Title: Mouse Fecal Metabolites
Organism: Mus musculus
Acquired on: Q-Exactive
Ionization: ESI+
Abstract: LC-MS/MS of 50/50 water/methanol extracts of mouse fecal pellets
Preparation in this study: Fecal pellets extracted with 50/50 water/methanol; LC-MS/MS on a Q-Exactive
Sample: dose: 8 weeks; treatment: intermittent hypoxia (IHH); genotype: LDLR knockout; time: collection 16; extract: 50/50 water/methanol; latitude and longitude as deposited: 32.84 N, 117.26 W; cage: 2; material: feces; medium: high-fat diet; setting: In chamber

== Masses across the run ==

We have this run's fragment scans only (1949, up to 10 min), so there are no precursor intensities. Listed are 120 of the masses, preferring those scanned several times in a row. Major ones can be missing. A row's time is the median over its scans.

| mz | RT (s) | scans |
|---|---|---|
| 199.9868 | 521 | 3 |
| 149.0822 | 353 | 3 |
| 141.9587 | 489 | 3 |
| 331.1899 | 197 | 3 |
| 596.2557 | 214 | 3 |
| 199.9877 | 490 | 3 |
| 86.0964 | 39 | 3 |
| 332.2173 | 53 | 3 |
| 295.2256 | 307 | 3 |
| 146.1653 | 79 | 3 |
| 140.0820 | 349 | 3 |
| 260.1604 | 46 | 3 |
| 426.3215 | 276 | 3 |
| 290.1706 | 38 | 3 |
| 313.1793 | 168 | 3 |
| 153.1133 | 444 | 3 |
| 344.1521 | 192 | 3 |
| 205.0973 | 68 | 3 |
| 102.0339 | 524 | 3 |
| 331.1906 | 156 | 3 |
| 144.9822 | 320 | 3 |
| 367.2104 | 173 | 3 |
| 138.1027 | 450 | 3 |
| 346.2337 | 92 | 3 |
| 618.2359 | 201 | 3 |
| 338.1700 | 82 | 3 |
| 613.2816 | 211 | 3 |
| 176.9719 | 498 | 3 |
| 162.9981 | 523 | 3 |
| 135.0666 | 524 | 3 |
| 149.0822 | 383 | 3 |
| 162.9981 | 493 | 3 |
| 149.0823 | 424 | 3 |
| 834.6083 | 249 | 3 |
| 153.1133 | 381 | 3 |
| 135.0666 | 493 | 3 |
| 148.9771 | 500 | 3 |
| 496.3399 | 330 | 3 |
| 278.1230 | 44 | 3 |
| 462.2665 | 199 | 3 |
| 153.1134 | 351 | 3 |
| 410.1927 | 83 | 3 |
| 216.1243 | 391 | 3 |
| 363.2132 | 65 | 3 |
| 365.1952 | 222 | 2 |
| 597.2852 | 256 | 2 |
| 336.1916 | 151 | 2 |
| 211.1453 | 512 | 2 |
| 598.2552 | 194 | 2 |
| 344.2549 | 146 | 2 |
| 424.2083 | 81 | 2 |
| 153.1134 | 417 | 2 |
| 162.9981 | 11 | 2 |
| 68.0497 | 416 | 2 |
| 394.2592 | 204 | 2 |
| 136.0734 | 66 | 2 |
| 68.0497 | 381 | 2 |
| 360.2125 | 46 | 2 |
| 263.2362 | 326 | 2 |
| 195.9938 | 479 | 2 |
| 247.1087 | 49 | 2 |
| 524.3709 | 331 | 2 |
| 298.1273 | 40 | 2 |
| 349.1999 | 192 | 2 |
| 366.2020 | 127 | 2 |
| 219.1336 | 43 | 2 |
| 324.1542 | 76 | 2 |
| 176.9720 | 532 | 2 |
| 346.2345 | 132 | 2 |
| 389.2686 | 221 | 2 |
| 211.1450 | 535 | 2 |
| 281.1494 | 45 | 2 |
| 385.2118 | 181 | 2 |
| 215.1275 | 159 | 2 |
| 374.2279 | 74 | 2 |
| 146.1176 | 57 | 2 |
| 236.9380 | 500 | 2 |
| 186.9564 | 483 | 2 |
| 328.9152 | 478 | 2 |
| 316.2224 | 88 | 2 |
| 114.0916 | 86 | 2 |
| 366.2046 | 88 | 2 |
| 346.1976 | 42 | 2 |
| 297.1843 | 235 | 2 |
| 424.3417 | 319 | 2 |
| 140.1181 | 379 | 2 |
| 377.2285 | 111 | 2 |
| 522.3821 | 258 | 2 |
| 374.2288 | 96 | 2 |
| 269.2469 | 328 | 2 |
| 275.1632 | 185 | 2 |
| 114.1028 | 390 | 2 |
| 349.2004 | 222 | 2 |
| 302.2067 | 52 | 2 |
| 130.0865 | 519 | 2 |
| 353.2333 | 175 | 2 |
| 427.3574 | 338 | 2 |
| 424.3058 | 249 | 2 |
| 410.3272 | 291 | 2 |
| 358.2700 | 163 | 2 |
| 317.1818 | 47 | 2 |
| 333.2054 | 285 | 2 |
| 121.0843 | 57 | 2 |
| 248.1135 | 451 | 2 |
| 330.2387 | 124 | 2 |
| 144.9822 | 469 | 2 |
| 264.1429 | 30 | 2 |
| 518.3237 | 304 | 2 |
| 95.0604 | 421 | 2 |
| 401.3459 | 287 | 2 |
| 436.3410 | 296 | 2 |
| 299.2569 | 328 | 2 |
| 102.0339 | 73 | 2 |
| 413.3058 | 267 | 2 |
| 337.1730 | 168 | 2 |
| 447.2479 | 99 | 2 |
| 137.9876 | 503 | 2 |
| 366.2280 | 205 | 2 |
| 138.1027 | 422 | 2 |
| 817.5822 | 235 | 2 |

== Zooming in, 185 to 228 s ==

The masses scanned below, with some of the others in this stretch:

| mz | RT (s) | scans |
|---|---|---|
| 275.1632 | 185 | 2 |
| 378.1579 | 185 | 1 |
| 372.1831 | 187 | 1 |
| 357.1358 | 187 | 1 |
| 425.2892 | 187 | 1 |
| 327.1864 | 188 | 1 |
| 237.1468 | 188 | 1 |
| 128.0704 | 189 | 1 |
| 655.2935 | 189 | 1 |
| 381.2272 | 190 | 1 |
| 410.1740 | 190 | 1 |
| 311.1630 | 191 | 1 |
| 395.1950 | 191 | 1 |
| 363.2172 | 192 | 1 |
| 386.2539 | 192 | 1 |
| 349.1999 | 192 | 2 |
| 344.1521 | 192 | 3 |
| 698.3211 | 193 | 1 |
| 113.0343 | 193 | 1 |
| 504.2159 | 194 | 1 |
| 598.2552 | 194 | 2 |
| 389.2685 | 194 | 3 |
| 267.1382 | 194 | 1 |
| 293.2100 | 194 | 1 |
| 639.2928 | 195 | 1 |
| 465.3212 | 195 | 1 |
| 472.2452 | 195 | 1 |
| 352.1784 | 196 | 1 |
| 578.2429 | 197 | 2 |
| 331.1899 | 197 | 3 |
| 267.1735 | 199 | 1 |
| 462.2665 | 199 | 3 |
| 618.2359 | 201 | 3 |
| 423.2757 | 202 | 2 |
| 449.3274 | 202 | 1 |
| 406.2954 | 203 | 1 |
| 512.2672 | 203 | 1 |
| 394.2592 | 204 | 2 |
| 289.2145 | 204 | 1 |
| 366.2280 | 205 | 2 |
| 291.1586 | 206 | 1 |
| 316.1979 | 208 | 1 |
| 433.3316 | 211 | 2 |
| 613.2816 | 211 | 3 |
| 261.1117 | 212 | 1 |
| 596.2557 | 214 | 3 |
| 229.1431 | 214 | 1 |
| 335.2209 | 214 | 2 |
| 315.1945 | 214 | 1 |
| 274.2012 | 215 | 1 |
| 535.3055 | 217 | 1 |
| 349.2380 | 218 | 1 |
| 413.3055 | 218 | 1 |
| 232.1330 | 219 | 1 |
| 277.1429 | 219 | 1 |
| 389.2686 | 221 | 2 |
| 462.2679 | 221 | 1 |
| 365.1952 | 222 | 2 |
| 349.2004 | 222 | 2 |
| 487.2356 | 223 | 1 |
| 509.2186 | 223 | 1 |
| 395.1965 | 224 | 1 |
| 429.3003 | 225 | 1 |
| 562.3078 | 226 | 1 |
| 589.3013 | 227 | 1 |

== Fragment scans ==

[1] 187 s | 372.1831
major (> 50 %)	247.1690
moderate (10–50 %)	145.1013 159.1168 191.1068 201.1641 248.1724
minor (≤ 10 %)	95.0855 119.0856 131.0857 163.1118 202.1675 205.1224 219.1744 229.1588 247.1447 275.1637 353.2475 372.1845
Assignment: Best ion formula, uncertain: C18H30NO5S+.
Assigned peaks:
372.1845 = C18H30NO5S+ precursor
275.1637 = C17H23O3+
247.1690 = C16H23O2+
229.1588 = C16H21O+
219.1744 = C15H23O+
205.1224 = C13H17O2+
201.1641 = C15H21+
191.1068 = C12H15O2+
159.1168 = C12H15+
145.1013 = C11H13+
131.0857 = C10H11+

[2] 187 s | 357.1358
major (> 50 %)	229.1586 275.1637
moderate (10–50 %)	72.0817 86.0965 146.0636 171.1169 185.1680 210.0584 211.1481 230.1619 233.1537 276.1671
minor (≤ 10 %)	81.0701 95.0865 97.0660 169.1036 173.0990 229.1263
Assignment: By mass alone: 171.1169 C13H15+, 97.0660 C6H9O+, 95.0865 C7H11+, 86.0965 C5H12N+, 81.0701 C6H9+, 72.0817 C4H10N+. Possible markers: 86.0965 (leucine or isoleucine immonium). No confident formula. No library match.

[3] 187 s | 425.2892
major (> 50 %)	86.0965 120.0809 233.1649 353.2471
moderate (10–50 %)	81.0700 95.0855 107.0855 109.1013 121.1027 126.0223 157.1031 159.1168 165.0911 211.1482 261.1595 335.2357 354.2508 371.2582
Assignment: Losses from the precursor: 3 H2O to 371.2582. By mass alone: 159.1168 C12H15+, 120.0809 C8H10N+, 109.1013 C8H13+, 107.0855 C8H11+, 95.0855 C7H11+, 86.0965 C5H12N+, 81.0700 C6H9+. Possible markers: 120.0809 (phenylalanine immonium), 86.0965 (leucine or isoleucine immonium). No confident formula. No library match.

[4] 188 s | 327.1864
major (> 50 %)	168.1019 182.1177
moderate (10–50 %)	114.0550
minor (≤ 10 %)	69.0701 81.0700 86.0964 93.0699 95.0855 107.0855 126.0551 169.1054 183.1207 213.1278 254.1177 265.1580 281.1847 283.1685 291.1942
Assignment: By mass alone: 114.0550 C5H8NO2+, 95.0855 C7H11+, 86.0964 C5H12N+, 81.0700 C6H9+. No confident formula. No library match.

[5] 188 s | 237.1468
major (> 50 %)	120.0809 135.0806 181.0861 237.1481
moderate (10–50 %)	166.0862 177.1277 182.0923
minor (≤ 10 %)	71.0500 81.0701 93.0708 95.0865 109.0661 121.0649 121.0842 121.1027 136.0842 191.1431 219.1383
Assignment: By mass alone: 95.0865 C7H11+, 81.0701 C6H9+, 71.0500 C4H7O+. No confident formula. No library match.

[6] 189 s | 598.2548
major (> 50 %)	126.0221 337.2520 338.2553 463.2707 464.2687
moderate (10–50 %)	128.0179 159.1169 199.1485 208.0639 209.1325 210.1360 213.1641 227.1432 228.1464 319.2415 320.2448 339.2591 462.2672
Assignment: By mass alone: 159.1169 C12H15+. No confident formula. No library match.

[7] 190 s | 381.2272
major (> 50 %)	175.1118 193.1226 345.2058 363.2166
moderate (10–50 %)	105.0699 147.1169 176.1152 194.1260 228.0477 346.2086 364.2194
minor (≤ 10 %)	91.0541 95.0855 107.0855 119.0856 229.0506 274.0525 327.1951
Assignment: Ion C21H33O6+, likely [M+H]+ of C21H32O6; structure open.
Assigned peaks:
363.2166 = C21H31O5+ loss of H2O
345.2058 = C21H29O4+ loss of 2 H2O
327.1951 = C21H27O3+ loss of 3 H2O
193.1226 = C12H17O2+
175.1118 = C12H15O+
147.1169 = C11H15+
119.0856 = C9H11+
107.0855 = C8H11+
105.0699 = C8H9+
95.0855 = C7H11+
91.0541 = C7H7+

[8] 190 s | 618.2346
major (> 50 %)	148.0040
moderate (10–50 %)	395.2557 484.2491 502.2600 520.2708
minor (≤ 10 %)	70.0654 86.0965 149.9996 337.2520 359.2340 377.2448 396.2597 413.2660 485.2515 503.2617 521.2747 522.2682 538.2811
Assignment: [M+Na]+ of C26H45NO10S2; a weak lead is 3-Sulfocholyltaurine, CC(CCC(=O)NCCS(=O)(=O)O)C1CCC2C3C(O)CC4CC(OS(=O)(=O)O)CCC4(C)C3CC(O)C12C or something close to it. Class: Steroids and steroid derivatives.
Assigned peaks:
538.2811 = C26H45NNaO7S+ loss of SO3
520.2708 = C26H43NNaO6S+ loss of H2O4S
86.0965 = C5H12N+
Structure candidates for C26H45NO10S2 [M+Na]+, most likely first:
3-Sulfocholyltaurine, CC(CCC(=O)NCCS(=O)(=O)O)C1CCC2C3C(O)CC4CC(OS(=O)(=O)O)CCC4(C)C3CC(O)C12C 0.14
CC(CCC(=O)NCCS(=O)(=O)O)C1CCC2C3C(OS(=O)(=O)O)CC4CC(O)CCC4(C)C3CC(O)C12C 0.09
CC(CCC(=O)NCCS(=O)(=O)O)C1CCC2C3C(OS(=O)(=O)O)C(O)C4CC(O)CCC4(C)C3CCC12C 0.07
none of these 0.70

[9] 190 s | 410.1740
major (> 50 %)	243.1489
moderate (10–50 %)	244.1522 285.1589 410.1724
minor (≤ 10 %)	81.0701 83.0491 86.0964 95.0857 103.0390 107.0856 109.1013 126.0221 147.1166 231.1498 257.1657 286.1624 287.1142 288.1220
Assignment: Best ion formula, uncertain: C19H28N3O5S+.
Assigned peaks:
410.1724 = C19H28N3O5S+ precursor
285.1589 = C17H21N2O2+
243.1489 = C15H19N2O+
103.0390 = C4H7O3+

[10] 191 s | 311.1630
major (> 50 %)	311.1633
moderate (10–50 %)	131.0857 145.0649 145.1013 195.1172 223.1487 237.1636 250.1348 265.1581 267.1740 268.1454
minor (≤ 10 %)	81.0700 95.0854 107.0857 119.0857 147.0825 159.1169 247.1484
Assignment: Best ion formula, uncertain: C20H23O3+. This scan alone may not settle the call.
Assigned peaks:
311.1633 = C20H23O3+ precursor
267.1740 = C19H23O+ loss of CO2
265.1581 = C19H21O+ loss of CH2O2
247.1484 = C19H19+ loss of CH2O2 + H2O
237.1636 = C18H21+ loss of C2H2O3
223.1487 = C17H19+ loss of C3H4O3
195.1172 = C15H15+
159.1169 = C12H15+
145.1013 = C11H13+
145.0649 = C10H9O+
131.0857 = C10H11+
119.0857 = C9H11+
107.0857 = C8H11+
95.0854 = C7H11+
81.0700 = C6H9+

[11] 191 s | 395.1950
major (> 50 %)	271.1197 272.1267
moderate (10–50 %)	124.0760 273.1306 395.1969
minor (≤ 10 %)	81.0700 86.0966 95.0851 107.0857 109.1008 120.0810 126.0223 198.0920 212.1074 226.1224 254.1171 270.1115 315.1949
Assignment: Best ion formula, uncertain: C23H27N2O4+.
Assigned peaks:
395.1969 = C23H27N2O4+ precursor
272.1267 = C16H18NO3+
270.1115 = C16H16NO3+
226.1224 = C15H16NO+
212.1074 = C14H14NO+
198.0920 = C13H12NO+
124.0760 = C7H10NO+
120.0810 = C8H10N+

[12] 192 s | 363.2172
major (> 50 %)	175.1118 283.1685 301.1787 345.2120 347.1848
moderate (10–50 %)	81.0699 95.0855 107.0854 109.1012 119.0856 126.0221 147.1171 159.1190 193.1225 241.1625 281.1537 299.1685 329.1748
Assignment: Elutes with scan 7, and together they fit one molecule, C21H32O6, as [M+H]+ there and [M+H-H2O]+ here. From this scan alone: By mass alone: 147.1171 C11H15+, 119.0856 C9H11+, 109.1012 C8H13+, 107.0854 C8H11+, 95.0855 C7H11+, 81.0699 C6H9+. No confident formula. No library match.

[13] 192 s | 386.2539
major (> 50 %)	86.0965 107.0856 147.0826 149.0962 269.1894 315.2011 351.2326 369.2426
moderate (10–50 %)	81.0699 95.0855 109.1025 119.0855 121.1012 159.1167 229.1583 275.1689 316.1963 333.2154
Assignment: Best ion formula, uncertain: C20H36NO6+.
Assigned peaks:
269.1894 = C19H25O+
159.1167 = C12H15+
149.0962 = C10H13O+
121.1012 = C9H13+
119.0855 = C9H11+
109.1025 = C8H13+
107.0856 = C8H11+
95.0855 = C7H11+
81.0699 = C6H9+

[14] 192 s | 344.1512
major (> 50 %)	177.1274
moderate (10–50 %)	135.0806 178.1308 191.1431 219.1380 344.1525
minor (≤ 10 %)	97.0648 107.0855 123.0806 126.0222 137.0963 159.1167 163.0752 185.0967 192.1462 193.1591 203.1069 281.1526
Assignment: Best ion formula, uncertain: C16H26NO5S+.
Assigned peaks:
344.1525 = C16H26NO5S+ precursor
219.1380 = C14H19O2+
203.1069 = C13H15O2+
193.1591 = C13H21O+
191.1431 = C13H19O+
177.1274 = C12H17O+
163.0752 = C10H11O2+
159.1167 = C12H15+
135.0806 = C9H11O+
126.0222 = C2H8NO3S+
107.0855 = C8H11+

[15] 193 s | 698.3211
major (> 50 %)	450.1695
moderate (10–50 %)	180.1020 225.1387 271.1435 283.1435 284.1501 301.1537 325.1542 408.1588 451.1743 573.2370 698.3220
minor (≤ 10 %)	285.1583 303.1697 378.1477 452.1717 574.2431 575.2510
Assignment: Ion C35H48N5O8S+, likely [M+H]+ of C35H47N5O8S; structure open. Class: Tetrapyrroles and derivatives.
Assigned peaks:
698.3220 = C35H48N5O8S+ precursor
573.2370 = C28H37N4O7S+
303.1697 = C17H23N2O3+
180.1020 = C10H14NO2+

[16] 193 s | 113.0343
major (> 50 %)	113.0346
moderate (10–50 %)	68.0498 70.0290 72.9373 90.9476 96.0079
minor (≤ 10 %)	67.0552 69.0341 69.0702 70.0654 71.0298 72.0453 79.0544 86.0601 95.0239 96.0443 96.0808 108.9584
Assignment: Tentatively Uracil, O=c1cc[nH]c(=O)[nH]1 (C4H4N2O2, [M+H]+).

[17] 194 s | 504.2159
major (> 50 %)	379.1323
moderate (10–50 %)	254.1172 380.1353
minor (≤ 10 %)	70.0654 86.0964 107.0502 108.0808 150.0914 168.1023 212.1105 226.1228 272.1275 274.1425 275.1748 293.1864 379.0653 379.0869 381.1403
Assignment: By mass alone: 108.0808 C7H10N+, 86.0964 C5H12N+. No confident formula. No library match.

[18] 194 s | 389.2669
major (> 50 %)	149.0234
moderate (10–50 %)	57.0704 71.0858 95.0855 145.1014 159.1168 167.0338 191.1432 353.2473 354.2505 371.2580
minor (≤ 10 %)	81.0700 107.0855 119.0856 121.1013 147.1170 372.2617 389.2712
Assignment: Ion C24H37O4+, likely [M+H]+ of C24H36O4; structure open.
Assigned peaks:
389.2712 = C24H37O4+ precursor
371.2580 = C24H35O3+ loss of H2O
353.2473 = C24H33O2+ loss of 2 H2O
191.1432 = C13H19O+
167.0338 = C8H7O4+
159.1168 = C12H15+
149.0234 = C8H5O3+
147.1170 = C11H15+
145.1014 = C11H13+
121.1013 = C9H13+
119.0856 = C9H11+
107.0855 = C8H11+
95.0855 = C7H11+
81.0700 = C6H9+
71.0858 = C5H11+
57.0704 = C4H9+
Structure candidates for C24H36O4 [M+H]+, most likely first:
3,12-Diketocholanic acid, CC(CCC(=O)O)C1CCC2C3CCC4CC(=O)CCC4(C)C3CC(=O)C12C 0.06
CC(=O)OC1CCC2(C)C(CC=C3C2CCC2(C)C3CCC2C(C)C(=O)O)C1 0.06
none of these 0.88

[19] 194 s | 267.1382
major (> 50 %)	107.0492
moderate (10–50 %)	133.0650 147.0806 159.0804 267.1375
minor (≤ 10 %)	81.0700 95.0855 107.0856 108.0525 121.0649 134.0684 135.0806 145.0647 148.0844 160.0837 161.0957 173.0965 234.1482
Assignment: Ion C18H19O2+, likely [M+H]+ of C18H18O2; structure open.
Assigned peaks:
267.1375 = C18H19O2+ precursor
173.0965 = C12H13O+ loss of C6H6O
159.0804 = C11H11O+
147.0806 = C10H11O+
133.0650 = C9H9O+
121.0649 = C8H9O+
107.0492 = C7H7O+
Structure candidates for C18H18O2 [M+H]+, most likely first:
4b,5,6,10b,11,12-hexahydrochrysene-2,8-diol, Oc1ccc2c(c1)CCC1c3ccc(O)cc3CCC21 0.08
Oc1ccc2c(c1)CCC1(C2)Cc2ccc(O)cc2C1 0.05
Oc1ccc2c(c1)CC1(CC2)Cc2ccc(O)cc2C1 0.04
none of these 0.83

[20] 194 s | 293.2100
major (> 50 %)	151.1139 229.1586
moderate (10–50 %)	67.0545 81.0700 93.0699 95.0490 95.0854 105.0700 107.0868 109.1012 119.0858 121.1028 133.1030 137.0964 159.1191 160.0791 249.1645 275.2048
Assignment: The ion is C18H29O3+.
Assigned peaks:
229.1586 = C16H21O+
137.0964 = C9H13O+
119.0858 = C9H11+
109.1012 = C8H13+
107.0868 = C8H11+
105.0700 = C8H9+
95.0854 = C7H11+
95.0490 = C6H7O+
93.0699 = C7H9+
81.0700 = C6H9+
67.0545 = C5H7+

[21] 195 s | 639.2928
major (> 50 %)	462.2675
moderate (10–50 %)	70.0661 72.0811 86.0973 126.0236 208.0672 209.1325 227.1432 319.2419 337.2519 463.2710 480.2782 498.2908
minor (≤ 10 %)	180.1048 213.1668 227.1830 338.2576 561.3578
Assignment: Best ion formula, uncertain: C28H51N2O10S2+.
Assigned peaks:
227.1830 = C14H27S+
227.1432 = C16H19O+
213.1668 = C13H25S+
180.1048 = C7H18NO2S+
86.0973 = C5H12N+
72.0811 = C4H10N+
70.0661 = C4H8N+
Structure candidates for C28H50N2O10S2 [M+H]+, most likely first:
CC(CCC(=O)NCCS(=O)(=O)O)C1CCC2C3C(O)CC4CC(OS(=O)(=O)OCCN)CCC4(C)C3CC(O)C12C (in silico) 0.10
none of these 0.90

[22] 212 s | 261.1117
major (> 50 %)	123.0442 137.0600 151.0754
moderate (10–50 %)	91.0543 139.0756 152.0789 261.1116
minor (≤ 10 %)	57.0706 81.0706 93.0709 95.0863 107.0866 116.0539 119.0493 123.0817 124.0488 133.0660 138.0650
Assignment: The ion is C15H17O4+. Class: Stilbenes.
Assigned peaks:
261.1116 = C15H17O4+ precursor
151.0754 = C9H11O2+
139.0756 = C8H11O2+
137.0600 = C8H9O2+
123.0817 = C8H11O+
123.0442 = C7H7O2+
119.0493 = C8H7O+
95.0863 = C7H11+
93.0709 = C7H9+
91.0543 = C7H7+
81.0706 = C6H9+

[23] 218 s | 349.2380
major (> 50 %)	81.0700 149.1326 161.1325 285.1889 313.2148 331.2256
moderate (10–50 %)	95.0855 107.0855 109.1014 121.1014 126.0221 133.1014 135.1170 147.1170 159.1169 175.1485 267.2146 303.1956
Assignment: The ion is C21H33O4+.
Assigned peaks:
331.2256 = C21H31O3+ loss of H2O
313.2148 = C21H29O2+ loss of 2 H2O
303.1956 = C19H27O3+ loss of C2H6O
175.1485 = C13H19+
161.1325 = C12H17+
159.1169 = C12H15+
149.1326 = C11H17+
147.1170 = C11H15+
135.1170 = C10H15+
133.1014 = C10H13+
121.1014 = C9H13+
109.1014 = C8H13+
107.0855 = C8H11+
95.0855 = C7H11+
81.0700 = C6H9+

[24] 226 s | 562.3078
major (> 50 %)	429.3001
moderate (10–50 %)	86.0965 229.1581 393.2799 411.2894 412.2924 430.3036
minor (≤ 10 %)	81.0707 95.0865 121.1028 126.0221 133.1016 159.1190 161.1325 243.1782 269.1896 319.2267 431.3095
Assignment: The ion is C27H48NO9S+. Class: Steroids and steroid derivatives.
Assigned peaks:
429.3001 = C24H45O4S+
393.2799 = C24H41O2S+
319.2267 = C20H31O3+
269.1896 = C19H25O+
243.1782 = C14H27OS+
229.1581 = C16H21O+
161.1325 = C12H17+
159.1190 = C9H19S+
133.1016 = C10H13+
95.0865 = C7H11+
81.0707 = C6H9+

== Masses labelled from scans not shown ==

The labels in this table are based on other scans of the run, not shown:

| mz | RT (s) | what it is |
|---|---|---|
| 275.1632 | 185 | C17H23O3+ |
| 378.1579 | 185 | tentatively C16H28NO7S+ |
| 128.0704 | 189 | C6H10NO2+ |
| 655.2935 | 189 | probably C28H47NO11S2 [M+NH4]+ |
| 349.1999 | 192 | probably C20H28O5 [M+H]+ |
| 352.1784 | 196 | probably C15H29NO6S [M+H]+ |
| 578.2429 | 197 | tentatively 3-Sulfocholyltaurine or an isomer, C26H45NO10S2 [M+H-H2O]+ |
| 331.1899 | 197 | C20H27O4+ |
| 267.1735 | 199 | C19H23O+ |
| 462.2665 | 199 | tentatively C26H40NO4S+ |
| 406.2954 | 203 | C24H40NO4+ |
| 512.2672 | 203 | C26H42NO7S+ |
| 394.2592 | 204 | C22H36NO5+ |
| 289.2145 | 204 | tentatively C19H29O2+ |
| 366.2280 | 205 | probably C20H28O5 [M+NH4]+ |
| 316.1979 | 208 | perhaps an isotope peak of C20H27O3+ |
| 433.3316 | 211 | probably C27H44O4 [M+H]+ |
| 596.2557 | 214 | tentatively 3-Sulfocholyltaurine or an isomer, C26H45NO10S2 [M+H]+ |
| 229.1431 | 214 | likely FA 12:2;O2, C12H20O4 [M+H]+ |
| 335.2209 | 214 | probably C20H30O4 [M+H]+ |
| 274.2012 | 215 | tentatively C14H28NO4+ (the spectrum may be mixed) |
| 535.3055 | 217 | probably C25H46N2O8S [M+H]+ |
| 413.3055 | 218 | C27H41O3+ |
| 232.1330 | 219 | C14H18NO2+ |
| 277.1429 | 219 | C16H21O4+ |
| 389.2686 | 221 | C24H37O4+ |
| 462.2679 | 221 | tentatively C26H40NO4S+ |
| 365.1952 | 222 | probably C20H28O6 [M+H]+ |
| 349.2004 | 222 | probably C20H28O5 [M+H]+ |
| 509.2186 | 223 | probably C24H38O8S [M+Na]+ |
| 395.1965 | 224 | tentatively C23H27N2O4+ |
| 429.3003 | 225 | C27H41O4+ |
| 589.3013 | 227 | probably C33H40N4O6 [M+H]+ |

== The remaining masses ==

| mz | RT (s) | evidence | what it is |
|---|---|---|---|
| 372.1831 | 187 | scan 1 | tentatively C18H30NO5S+ |
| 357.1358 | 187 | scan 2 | unlabelled |
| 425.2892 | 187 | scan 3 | unlabelled |
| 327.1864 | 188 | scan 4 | unlabelled |
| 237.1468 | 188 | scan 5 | unlabelled |
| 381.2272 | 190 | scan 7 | probably C21H32O6 [M+H]+ |
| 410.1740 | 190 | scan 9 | tentatively C19H28N3O5S+ |
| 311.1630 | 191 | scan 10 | tentatively C20H23O3+ |
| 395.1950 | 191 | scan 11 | tentatively C23H27N2O4+ |
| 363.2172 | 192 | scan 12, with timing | probably [M+H-H2O]+ of the molecule that gives 381.2272 (C21H32O6) |
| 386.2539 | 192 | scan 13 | tentatively C20H36NO6+ |
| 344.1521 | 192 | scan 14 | tentatively C16H26NO5S+ |
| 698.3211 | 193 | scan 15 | probably C35H47N5O8S [M+H]+ |
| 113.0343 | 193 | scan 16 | tentatively Uracil, C4H4N2O2 [M+H]+ |
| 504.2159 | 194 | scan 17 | unlabelled |
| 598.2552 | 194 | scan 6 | unlabelled |
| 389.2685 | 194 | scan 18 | probably C24H36O4 [M+H]+ |
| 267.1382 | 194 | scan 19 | probably C18H18O2 [M+H]+ |
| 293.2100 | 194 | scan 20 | C18H29O3+ |
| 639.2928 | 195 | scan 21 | tentatively C28H51N2O10S2+ |
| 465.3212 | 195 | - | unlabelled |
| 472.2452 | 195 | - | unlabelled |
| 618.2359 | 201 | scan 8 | tentatively 3-Sulfocholyltaurine or an isomer, C26H45NO10S2 [M+Na]+ |
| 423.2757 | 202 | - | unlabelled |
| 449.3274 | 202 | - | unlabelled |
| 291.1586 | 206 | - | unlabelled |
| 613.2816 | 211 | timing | probably [M+NH4]+ of the molecule that gives 596.2557 (tentatively 3-Sulfocholyltaurine or an isomer) |
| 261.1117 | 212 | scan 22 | C15H17O4+ |
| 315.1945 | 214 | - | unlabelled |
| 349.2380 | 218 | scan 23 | C21H33O4+ |
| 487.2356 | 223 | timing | probably [M+H]+ of the molecule that gives 509.2186 (C24H38O8S) |
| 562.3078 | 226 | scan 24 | C27H48NO9S+ |

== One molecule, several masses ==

- At 190 s, 2 masses probably come from one molecule, C21H32O6: 381.2272 [M+H]+ and 363.2172 [M+H-H2O]+.
- At 214 s, 2 masses probably come from one molecule, tentatively 3-Sulfocholyltaurine or an isomer (C26H45NO10S2): 596.2557 [M+H]+ and 613.2816 [M+NH4]+.
- At 223 s, 2 masses probably come from one molecule, C24H38O8S: 509.2186 [M+Na]+ and 487.2356 [M+H]+.